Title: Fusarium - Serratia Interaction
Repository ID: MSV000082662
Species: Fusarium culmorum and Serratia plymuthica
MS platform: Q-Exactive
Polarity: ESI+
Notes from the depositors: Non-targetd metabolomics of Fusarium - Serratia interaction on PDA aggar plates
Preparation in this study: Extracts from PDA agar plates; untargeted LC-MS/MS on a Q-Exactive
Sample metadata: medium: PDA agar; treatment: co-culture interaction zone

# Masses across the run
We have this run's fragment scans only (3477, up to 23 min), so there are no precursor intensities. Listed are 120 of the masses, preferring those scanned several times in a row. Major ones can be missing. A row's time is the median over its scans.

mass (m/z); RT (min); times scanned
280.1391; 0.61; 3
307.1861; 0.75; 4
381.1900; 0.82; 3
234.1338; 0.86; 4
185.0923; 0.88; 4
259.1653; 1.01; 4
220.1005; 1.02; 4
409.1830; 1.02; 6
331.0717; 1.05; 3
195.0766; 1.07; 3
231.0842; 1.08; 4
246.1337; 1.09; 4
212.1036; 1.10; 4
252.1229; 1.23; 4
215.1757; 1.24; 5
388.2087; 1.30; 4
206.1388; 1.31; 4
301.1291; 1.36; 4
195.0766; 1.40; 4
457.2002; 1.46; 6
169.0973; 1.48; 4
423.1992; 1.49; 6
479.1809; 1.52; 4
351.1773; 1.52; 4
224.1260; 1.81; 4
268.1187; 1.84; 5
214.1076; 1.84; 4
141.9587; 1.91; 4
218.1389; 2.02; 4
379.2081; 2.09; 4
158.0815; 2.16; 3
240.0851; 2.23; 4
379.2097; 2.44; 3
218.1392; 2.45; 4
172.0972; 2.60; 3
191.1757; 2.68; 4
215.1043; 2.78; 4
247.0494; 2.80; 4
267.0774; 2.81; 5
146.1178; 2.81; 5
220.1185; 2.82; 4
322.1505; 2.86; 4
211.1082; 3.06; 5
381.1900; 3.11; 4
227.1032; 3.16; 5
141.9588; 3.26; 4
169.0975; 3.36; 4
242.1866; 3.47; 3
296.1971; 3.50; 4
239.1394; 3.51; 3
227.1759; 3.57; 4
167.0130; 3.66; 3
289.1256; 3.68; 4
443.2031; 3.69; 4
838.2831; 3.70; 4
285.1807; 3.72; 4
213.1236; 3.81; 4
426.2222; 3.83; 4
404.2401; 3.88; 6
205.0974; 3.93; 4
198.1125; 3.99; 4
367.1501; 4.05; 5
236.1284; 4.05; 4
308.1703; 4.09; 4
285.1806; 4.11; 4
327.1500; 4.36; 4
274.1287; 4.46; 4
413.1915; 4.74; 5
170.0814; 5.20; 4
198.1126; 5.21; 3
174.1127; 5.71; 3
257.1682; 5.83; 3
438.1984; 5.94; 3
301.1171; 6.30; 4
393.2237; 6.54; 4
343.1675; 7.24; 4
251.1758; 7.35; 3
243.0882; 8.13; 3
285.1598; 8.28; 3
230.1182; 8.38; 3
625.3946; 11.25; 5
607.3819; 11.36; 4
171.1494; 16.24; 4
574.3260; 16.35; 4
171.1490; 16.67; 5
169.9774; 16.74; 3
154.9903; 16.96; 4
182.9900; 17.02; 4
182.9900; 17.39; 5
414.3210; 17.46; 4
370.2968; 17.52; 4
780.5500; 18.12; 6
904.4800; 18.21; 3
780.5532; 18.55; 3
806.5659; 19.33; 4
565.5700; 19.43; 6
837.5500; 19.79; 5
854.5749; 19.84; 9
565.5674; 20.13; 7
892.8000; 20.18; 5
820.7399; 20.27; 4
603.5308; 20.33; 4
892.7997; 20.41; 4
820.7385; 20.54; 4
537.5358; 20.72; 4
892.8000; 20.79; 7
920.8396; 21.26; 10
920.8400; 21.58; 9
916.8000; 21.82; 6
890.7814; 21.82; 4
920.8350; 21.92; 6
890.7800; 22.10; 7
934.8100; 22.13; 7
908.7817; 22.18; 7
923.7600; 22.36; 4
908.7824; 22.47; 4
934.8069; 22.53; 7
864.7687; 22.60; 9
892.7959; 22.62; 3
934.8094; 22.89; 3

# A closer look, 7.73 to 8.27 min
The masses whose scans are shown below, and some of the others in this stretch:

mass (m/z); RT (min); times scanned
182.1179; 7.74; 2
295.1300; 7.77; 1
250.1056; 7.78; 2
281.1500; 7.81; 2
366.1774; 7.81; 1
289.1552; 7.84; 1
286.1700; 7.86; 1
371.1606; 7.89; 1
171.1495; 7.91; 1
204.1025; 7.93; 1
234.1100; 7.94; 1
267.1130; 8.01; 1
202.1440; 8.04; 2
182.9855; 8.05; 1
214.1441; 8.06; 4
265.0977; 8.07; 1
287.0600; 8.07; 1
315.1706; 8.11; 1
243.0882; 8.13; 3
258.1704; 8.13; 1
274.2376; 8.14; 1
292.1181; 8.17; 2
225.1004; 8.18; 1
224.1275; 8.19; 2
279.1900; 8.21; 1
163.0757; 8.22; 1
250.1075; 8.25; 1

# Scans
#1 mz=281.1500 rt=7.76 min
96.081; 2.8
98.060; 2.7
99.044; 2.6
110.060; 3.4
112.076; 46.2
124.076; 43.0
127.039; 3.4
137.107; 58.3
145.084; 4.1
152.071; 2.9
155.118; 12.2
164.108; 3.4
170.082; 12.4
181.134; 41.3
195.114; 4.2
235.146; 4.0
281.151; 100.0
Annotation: Ion formula C14H21N2O4+; adduct and structure open. This ion alone may not settle the call. Confidence 0.94.
Peak assignments:
- 96.081 = C6H10N+
- 98.060 = C5H8NO+
- 99.044 = C5H7O2+
- 110.060 = C6H8NO+
- 112.076 = C6H10NO+
- 124.076 = C7H10NO+
- 127.039 = C6H7O3+
- 137.107 = C8H13N2+
- 152.071 = C8H10NO2+
- 155.118 = C8H15N2O+
- 164.108 = C10H14NO+
- 170.082 = C8H12NO3+
- 181.134 = C10H17N2O+
- 195.114 = C10H15N2O2+ (loss of C4H6O2)
- 281.151 = C14H21N2O4+ (precursor)

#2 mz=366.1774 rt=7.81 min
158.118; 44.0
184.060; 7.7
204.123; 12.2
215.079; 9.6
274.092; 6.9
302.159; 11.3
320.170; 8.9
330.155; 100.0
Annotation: Neutral losses: C6H10O5 to 204.123. Formula candidates: C15H28NO9+, score 0.74. The first would be C15H27NO9 as [M+H]+. If C15H28NO9+: peaks explained: 330.155 C15H24NO7+, 320.170 C14H26NO7+, 302.159 C14H24NO6+, 204.123 C9H18NO4+, 184.060 C8H10NO4+, 158.118 C8H16NO2+.

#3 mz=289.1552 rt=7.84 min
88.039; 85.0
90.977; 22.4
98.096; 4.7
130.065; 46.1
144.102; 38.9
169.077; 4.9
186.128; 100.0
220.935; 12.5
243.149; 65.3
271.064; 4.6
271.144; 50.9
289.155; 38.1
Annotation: Likely formula C16H20N2O3 ([M+H]+, ion C16H21N2O3+). Confidence 0.98.
Peak assignments:
- 88.039 = C3H6NO2+
- 98.096 = C6H12N+
- 130.065 = C9H8N+
- 144.102 = C7H14NO2+
- 169.077 = C11H9N2+
- 186.128 = C13H16N+
- 243.149 = C15H19N2O+ (loss of CH2O2)
- 271.144 = C16H19N2O2+ (loss of H2O)
- 289.155 = C16H21N2O3+ (precursor)
Ranked candidates for C16H20N2O3 [M+H]+:
- 0.17 CC(C)CC(NCC(=O)c1c[nH]c2ccccc12)C(=O)O (in silico)
- 0.83 something else

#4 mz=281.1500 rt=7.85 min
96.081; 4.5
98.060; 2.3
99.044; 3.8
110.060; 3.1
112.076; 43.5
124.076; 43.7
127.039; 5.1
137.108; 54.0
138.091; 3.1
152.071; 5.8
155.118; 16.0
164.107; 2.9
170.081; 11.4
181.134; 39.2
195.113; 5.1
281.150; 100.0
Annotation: Formula candidates: C14H21N2O4+, score 0.65. The first would be C14H20N2O4 as [M+H]+. If C14H21N2O4+: fragments: 195.113 C10H15N2O2+, 181.134 C10H17N2O+, 170.081 C8H12NO3+, 164.107 C10H14NO+, 155.118 C8H15N2O+, 152.071 C8H10NO2+, 138.091 C8H12NO+, 137.108 C8H13N2+, 127.039 C6H7O3+, 124.076 C7H10NO+, 112.076 C6H10NO+, 110.060 C6H8NO+, 99.044 C5H7O2+, 98.060 C5H8NO+, 96.081 C6H10N+.

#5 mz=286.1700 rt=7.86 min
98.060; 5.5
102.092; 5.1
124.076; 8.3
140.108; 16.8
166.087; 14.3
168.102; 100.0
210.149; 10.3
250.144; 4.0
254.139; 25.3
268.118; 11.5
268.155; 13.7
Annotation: By mass alone: 140.108 C8H14NO+, 124.076 C7H10NO+, 102.092 C5H12NO+, 98.060 C5H8NO+.

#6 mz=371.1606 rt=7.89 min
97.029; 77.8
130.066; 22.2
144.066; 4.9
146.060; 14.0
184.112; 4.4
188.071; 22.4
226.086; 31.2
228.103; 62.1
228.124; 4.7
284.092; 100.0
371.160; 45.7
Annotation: Tentative composition C20H23N2O5+. Confidence 0.79.
Peak assignments:
- 97.029 = C5H5O2+
- 130.066 = C9H8N+
- 144.066 = C6H10NO3+
- 146.060 = C9H8NO+
- 184.112 = C13H14N+
- 188.071 = C11H10NO2+
- 226.086 = C14H12NO2+
- 228.103 = C14H14NO2+
- 228.124 = C11H18NO4+
- 284.092 = C16H14NO4+ (loss of C4H9NO)
- 371.160 = C20H23N2O5+ (precursor)

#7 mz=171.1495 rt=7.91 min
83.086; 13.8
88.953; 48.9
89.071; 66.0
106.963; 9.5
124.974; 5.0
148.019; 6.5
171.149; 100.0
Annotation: Likely formula C9H18N2O ([M+H]+, ion C9H19N2O+). This scan alone may not settle the call. Confidence 0.78.
Peak assignments:
- 83.086 = C6H11+ (loss of C3H8N2O)
- 89.071 = C3H9N2O+ (loss of C6H10)
- 171.149 = C9H19N2O+ (precursor)

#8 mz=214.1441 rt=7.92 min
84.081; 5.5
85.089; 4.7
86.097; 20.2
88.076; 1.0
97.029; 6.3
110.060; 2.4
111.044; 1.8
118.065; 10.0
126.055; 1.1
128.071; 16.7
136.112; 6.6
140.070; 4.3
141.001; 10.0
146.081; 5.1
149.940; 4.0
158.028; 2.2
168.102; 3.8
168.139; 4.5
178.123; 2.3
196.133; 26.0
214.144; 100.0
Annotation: Likely formula C11H19NO3 ([M+H]+, ion C11H20NO3+). Confidence 0.73.
Peak assignments:
- 84.081 = C5H10N+
- 86.097 = C5H12N+
- 88.076 = C4H10NO+
- 97.029 = C5H5O2+
- 110.060 = C6H8NO+
- 111.044 = C6H7O2+
- 118.065 = C8H8N+
- 126.055 = C6H8NO2+ (loss of C5H12O)
- 128.071 = C6H10NO2+ (loss of C5H10O)
- 136.112 = C9H14N+ (loss of C2H6O3)
- 140.070 = C7H10NO2+ (loss of C4H10O)
- 146.081 = C6H12NO3+ (loss of C5H8)
- 168.102 = C9H14NO2+ (loss of C2H6O)
- 168.139 = C10H18NO+ (loss of CH2O2)
- 178.123 = C11H16NO+ (loss of 2 H2O)
- 196.133 = C11H18NO2+ (loss of H2O)
- 214.144 = C11H20NO3+ (precursor)

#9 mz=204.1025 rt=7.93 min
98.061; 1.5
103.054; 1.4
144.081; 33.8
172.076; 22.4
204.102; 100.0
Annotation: Ion formula C12H14NO2+; adduct and structure open. Confidence 1.00.
Peak assignments:
- 98.061 = C5H8NO+
- 103.054 = C8H7+
- 144.081 = C10H10N+ (loss of C2H4O2)
- 172.076 = C11H10NO+ (loss of CH4O)
- 204.102 = C12H14NO2+ (precursor)

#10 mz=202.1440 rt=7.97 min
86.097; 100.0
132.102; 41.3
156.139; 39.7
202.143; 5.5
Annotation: Likely formula C10H19NO3 ([M+H]+, ion C10H20NO3+). Confidence 0.99. Class: Carboxylic acids and derivatives.
Peak assignments:
- 86.097 = C5H12N+
- 132.102 = C6H14NO2+ (loss of C4H6O)
- 156.139 = C9H18NO+ (loss of CH2O2)
- 202.143 = C10H20NO3+ (precursor)

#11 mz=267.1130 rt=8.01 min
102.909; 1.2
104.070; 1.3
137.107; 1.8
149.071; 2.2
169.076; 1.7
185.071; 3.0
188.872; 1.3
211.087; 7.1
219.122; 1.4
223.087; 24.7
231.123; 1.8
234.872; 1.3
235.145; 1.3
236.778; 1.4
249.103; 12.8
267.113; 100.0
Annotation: Likely formula C16H14N2O2 ([M+H]+, ion C16H15N2O2+). Confidence 0.93.
Peak assignments:
- 149.071 = C8H9N2O+
- 169.076 = C11H9N2+ (loss of C5H6O2)
- 185.071 = C11H9N2O+ (loss of C5H6O)
- 211.087 = C13H11N2O+ (loss of C3H4O)
- 223.087 = C14H11N2O+ (loss of C2H4O)
- 249.103 = C16H13N2O+ (loss of H2O)
- 267.113 = C16H15N2O2+ (precursor)
Ranked candidates for C16H14N2O2 [M+H]+:
- 0.11 O=CCCCC(=O)c1nccc2c1[nH]c1ccccc12 (in silico)
- 0.05 CC(=O)CCC(=O)c1nccc2c1[nH]c1ccccc12 (in silico)
- 0.84 something else

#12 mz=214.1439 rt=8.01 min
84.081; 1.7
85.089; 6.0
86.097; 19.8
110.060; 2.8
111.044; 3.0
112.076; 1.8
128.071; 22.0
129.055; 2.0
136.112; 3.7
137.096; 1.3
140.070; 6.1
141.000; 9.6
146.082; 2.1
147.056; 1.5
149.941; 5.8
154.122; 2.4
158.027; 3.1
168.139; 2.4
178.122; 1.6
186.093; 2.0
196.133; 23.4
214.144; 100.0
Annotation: Likely formula C11H19NO3 ([M+H]+, ion C11H20NO3+). Confidence 0.74.
Peak assignments:
- 84.081 = C5H10N+
- 86.097 = C5H12N+
- 110.060 = C6H8NO+
- 111.044 = C6H7O2+
- 112.076 = C6H10NO+
- 128.071 = C6H10NO2+ (loss of C5H10O)
- 129.055 = C6H9O3+ (loss of C5H11N)
- 136.112 = C9H14N+ (loss of C2H6O3)
- 137.096 = C9H13O+ (loss of C2H7NO2)
- 140.070 = C7H10NO2+ (loss of C4H10O)
- 146.082 = C6H12NO3+ (loss of C5H8)
- 154.122 = C9H16NO+ (loss of C2H4O2)
- 168.139 = C10H18NO+ (loss of CH2O2)
- 178.122 = C11H16NO+ (loss of 2 H2O)
- 196.133 = C11H18NO2+ (loss of H2O)
- 214.144 = C11H20NO3+ (precursor)

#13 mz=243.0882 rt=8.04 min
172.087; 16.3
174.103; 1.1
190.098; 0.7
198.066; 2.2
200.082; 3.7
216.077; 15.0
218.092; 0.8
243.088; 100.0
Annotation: Neutral formula C12H10N4O2 ([M+H]+); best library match lumichrome, SMILES Cc1cc2nc3nc(O)nc(O)c3nc2cc1C. (Pteridines and derivatives).
Peak assignments:
- 172.087 = C10H10N3+ (loss of C2HNO2)
- 198.066 = C11H8N3O+ (loss of CH3NO)
- 200.082 = C11H10N3O+ (loss of HNCO)
- 216.077 = C11H10N3O2+ (loss of HCN)
- 243.088 = C12H11N4O2+ (precursor)

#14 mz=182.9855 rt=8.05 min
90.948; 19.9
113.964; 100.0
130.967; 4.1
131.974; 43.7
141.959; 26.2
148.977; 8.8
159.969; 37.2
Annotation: Reads as inorganic or metal-containing ion. Confidence 0.80.

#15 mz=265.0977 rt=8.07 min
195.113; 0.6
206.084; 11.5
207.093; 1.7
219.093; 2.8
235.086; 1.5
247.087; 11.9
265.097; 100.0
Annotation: Likely Perlolyrine, OCc1ccc(-c2nccc3c2[nH]c2ccccc23)o1 (C16H12N2O2, [M+H]+). Confidence 0.72.
Peak assignments:
- 206.084 = C14H10N2+•
- 207.093 = C14H11N2+ (loss of C2H2O2)
- 219.093 = C15H11N2+ (loss of CH2O2)
- 235.086 = C15H11N2O+ (loss of CH2O)
- 247.087 = C16H11N2O+ (loss of H2O)
- 265.097 = C16H13N2O2+ (precursor)
Ranked candidates for C16H12N2O2 [M+H]+:
- 0.72 Perlolyrine, OCc1ccc(-c2nccc3c2[nH]c2ccccc23)o1
- 0.28 something else

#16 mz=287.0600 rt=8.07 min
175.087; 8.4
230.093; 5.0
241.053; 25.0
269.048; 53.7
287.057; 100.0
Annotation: Tentative composition C15H12ClN2O2+. Confidence 0.79.
Peak assignments:
- 241.053 = C14H10ClN2+ (loss of CH2O2)
- 269.048 = C15H10ClN2O+ (loss of H2O)
- 287.057 = C15H12ClN2O2+ (precursor)

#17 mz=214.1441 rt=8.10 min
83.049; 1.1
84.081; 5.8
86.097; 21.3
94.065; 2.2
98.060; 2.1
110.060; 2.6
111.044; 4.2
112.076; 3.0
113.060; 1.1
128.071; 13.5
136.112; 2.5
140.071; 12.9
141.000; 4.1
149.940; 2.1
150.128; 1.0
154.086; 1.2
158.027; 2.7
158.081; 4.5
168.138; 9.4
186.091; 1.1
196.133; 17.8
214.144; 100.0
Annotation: Likely formula C11H19NO3 ([M+H]+, ion C11H20NO3+). Confidence 0.74.
Peak assignments:
- 83.049 = C5H7O+
- 84.081 = C5H10N+
- 86.097 = C5H12N+
- 94.065 = C6H8N+
- 98.060 = C5H8NO+
- 110.060 = C6H8NO+
- 111.044 = C6H7O2+
- 112.076 = C6H10NO+
- 113.060 = C6H9O2+
- 128.071 = C6H10NO2+ (loss of C5H10O)
- 136.112 = C9H14N+ (loss of C2H6O3)
- 140.071 = C7H10NO2+ (loss of C4H10O)
- 150.128 = C10H16N+ (loss of CH2O2 + H2O)
- 154.086 = C8H12NO2+ (loss of C3H8O)
- 158.081 = C7H12NO3+ (loss of C4H8)
- 168.138 = C10H18NO+ (loss of CH2O2)
- 196.133 = C11H18NO2+ (loss of H2O)
- 214.144 = C11H20NO3+ (precursor)

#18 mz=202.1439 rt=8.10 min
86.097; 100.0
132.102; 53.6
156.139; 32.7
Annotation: Likely formula C10H19NO3 ([M+H]+, ion C10H20NO3+). Confidence 0.99. Class: Carboxylic acids and derivatives.
Peak assignments:
- 86.097 = C5H12N+
- 132.102 = C6H14NO2+ (loss of C4H6O)
- 156.139 = C9H18NO+ (loss of CH2O2)

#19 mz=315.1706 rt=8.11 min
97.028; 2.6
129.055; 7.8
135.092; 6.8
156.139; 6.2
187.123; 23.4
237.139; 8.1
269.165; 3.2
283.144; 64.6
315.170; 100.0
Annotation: Likely formula C18H22N2O3 ([M+H]+, ion C18H23N2O3+). Confidence 0.87.
Peak assignments:
- 97.028 = C5H5O2+
- 129.055 = C6H9O3+
- 135.092 = C8H11N2+
- 156.139 = C9H18NO+
- 187.123 = C12H15N2+
- 237.139 = C16H17N2+ (loss of C2H6O3)
- 269.165 = C17H21N2O+ (loss of CH2O2)
- 283.144 = C17H19N2O2+ (loss of CH4O)
- 315.170 = C18H23N2O3+ (precursor)

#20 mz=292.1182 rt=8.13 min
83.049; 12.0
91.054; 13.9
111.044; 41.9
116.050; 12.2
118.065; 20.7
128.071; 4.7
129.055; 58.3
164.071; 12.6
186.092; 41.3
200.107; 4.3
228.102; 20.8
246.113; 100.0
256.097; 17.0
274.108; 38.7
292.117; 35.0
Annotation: Ion formula C15H18NO5+; adduct and structure open. Confidence 1.00.
Peak assignments:
- 83.049 = C5H7O+
- 91.054 = C7H7+
- 111.044 = C6H7O2+
- 116.050 = C8H6N+
- 118.065 = C8H8N+
- 128.071 = C6H10NO2+
- 129.055 = C6H9O3+
- 164.071 = C9H10NO2+
- 186.092 = C12H12NO+
- 200.107 = C13H14NO+ (loss of C2H4O4)
- 228.102 = C14H14NO2+ (loss of CH2O2 + H2O)
- 246.113 = C14H16NO3+ (loss of CH2O2)
- 256.097 = C15H14NO3+ (loss of 2 H2O)
- 274.108 = C15H16NO4+ (loss of H2O)
- 292.117 = C15H18NO5+ (precursor)

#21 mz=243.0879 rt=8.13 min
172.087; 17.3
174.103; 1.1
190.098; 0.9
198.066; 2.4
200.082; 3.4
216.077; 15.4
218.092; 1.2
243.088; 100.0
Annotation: Putatively lumichrome (C12H10N4O2, [M+H]+): Cc1cc2nc3nc(O)nc(O)c3nc2cc1C. (Organoheterocyclic compounds > Pteridines and derivatives).
Peak assignments:
- 172.087 = C10H10N3+ (loss of C2HNO2)
- 198.066 = C11H8N3O+ (loss of CH3NO)
- 200.082 = C11H10N3O+ (loss of HNCO)
- 216.077 = C11H10N3O2+ (loss of HCN)
- 243.088 = C12H11N4O2+ (precursor)

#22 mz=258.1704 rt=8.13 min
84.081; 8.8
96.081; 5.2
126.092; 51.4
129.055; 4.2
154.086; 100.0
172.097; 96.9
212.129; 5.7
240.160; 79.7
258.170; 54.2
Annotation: Likely formula C13H23NO4 ([M+H]+, ion C13H24NO4+). Confidence 0.72.
Peak assignments:
- 84.081 = C5H10N+
- 96.081 = C6H10N+
- 126.092 = C7H12NO+
- 129.055 = C6H9O3+
- 154.086 = C8H12NO2+
- 172.097 = C8H14NO3+ (loss of C5H10O)
- 212.129 = C11H18NO3+ (loss of C2H6O)
- 240.160 = C13H22NO3+ (loss of H2O)
- 258.170 = C13H24NO4+ (precursor)

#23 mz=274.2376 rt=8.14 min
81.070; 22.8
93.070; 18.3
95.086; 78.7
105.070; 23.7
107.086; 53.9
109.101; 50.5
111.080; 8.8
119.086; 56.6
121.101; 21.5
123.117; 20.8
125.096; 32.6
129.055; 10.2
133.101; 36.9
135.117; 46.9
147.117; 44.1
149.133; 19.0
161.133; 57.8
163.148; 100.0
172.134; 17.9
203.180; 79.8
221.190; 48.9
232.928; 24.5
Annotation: Likely formula C15H28O3 ([M+NH4]+, ion C15H32NO3+). Confidence 0.78.
Peak assignments:
- 81.070 = C6H9+
- 93.070 = C7H9+
- 95.086 = C7H11+
- 105.070 = C8H9+
- 107.086 = C8H11+
- 109.101 = C8H13+
- 111.080 = C7H11O+
- 119.086 = C9H11+
- 121.101 = C9H13+
- 123.117 = C9H15+
- 125.096 = C8H13O+
- 129.055 = C6H9O3+
- 133.101 = C10H13+
- 135.117 = C10H15+
- 147.117 = C11H15+
- 149.133 = C11H17+
- 161.133 = C12H17+
- 163.148 = C12H19+
- 172.134 = C9H18NO2+
- 203.180 = C15H23+
- 221.190 = C15H25O+ (loss of 2 H2O + NH3)

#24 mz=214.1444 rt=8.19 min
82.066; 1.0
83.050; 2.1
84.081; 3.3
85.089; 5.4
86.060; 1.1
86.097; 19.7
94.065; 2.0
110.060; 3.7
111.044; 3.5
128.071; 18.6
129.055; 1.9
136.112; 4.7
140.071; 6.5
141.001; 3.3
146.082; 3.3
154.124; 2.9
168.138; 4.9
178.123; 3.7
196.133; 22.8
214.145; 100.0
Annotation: Likely formula C11H19NO3 ([M+H]+, ion C11H20NO3+). Confidence 0.74.
Peak assignments:
- 82.066 = C5H8N+
- 83.050 = C5H7O+
- 84.081 = C5H10N+
- 86.060 = C4H8NO+
- 86.097 = C5H12N+
- 94.065 = C6H8N+
- 110.060 = C6H8NO+
- 111.044 = C6H7O2+
- 128.071 = C6H10NO2+ (loss of C5H10O)
- 129.055 = C6H9O3+ (loss of C5H11N)
- 136.112 = C9H14N+ (loss of C2H6O3)
- 140.071 = C7H10NO2+ (loss of C4H10O)
- 146.082 = C6H12NO3+ (loss of C5H8)
- 154.124 = C9H16NO+ (loss of C2H4O2)
- 168.138 = C10H18NO+ (loss of CH2O2)
- 178.123 = C11H16NO+ (loss of 2 H2O)
- 196.133 = C11H18NO2+ (loss of H2O)
- 214.145 = C11H20NO3+ (precursor)

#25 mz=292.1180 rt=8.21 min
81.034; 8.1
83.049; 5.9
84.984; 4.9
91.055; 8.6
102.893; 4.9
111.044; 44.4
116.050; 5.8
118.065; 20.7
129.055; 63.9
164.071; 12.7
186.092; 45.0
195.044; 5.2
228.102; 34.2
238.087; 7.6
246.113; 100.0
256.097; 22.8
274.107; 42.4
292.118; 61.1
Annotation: Ion formula C15H18NO5+; adduct and structure open. Confidence 1.00.
Peak assignments:
- 81.034 = C5H5O+
- 83.049 = C5H7O+
- 91.055 = C7H7+
- 111.044 = C6H7O2+
- 116.050 = C8H6N+
- 118.065 = C8H8N+
- 129.055 = C6H9O3+
- 164.071 = C9H10NO2+
- 186.092 = C12H12NO+
- 195.044 = C13H7O2+
- 228.102 = C14H14NO2+ (loss of CH2O2 + H2O)
- 238.087 = C15H12NO2+ (loss of 3 H2O)
- 246.113 = C14H16NO3+ (loss of CH2O2)
- 256.097 = C15H14NO3+ (loss of 2 H2O)
- 274.107 = C15H16NO4+ (loss of H2O)
- 292.118 = C15H18NO5+ (precursor)

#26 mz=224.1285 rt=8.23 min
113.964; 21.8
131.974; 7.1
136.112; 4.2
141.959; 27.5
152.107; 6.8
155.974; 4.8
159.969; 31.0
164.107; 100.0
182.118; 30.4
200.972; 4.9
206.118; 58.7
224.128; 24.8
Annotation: Tentative composition C12H18NO3+. Confidence 0.84.
Peak assignments:
- 136.112 = C9H14N+ (loss of C3H4O3)
- 152.107 = C9H14NO+ (loss of C3H4O2)
- 164.107 = C10H14NO+ (loss of C2H4O2)
- 182.118 = C10H16NO2+ (loss of C2H2O)
- 206.118 = C12H16NO2+ (loss of H2O)
- 224.128 = C12H18NO3+ (precursor)

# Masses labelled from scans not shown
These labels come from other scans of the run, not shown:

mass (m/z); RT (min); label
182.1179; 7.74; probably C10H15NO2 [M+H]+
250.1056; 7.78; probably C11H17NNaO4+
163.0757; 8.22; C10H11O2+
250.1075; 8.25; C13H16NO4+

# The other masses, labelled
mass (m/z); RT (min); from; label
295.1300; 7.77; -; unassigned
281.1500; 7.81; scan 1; probably C14H21N2O4+
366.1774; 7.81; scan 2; unassigned
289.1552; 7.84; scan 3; probably C16H20N2O3 [M+H]+
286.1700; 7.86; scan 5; unassigned
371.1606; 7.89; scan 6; tentatively C20H23N2O5+
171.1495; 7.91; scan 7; probably C9H18N2O [M+H]+
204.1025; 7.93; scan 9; C12H14NO2+
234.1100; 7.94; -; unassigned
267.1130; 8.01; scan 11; probably C16H14N2O2 [M+H]+
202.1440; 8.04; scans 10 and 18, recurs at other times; probably C10H19NO3 [M+H]+ (perhaps background, or a peak's tail)
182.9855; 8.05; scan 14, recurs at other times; probably an inorganic or metal-containing ion (perhaps background, or a peak's tail)
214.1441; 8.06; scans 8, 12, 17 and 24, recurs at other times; probably C11H19NO3 [M+H]+ (perhaps background, or a peak's tail)
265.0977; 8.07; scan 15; likely Perlolyrine, C16H12N2O2 [M+H]+
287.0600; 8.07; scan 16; tentatively C15H12ClN2O2+
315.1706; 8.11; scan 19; probably C18H22N2O3 [M+H]+
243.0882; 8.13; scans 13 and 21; putatively lumichrome, C12H10N4O2 [M+H]+
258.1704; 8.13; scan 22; probably C13H23NO4 [M+H]+
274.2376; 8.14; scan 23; probably C15H28O3 [M+NH4]+
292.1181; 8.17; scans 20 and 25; C15H18NO5+
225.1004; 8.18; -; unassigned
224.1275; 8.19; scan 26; tentatively C12H18NO3+
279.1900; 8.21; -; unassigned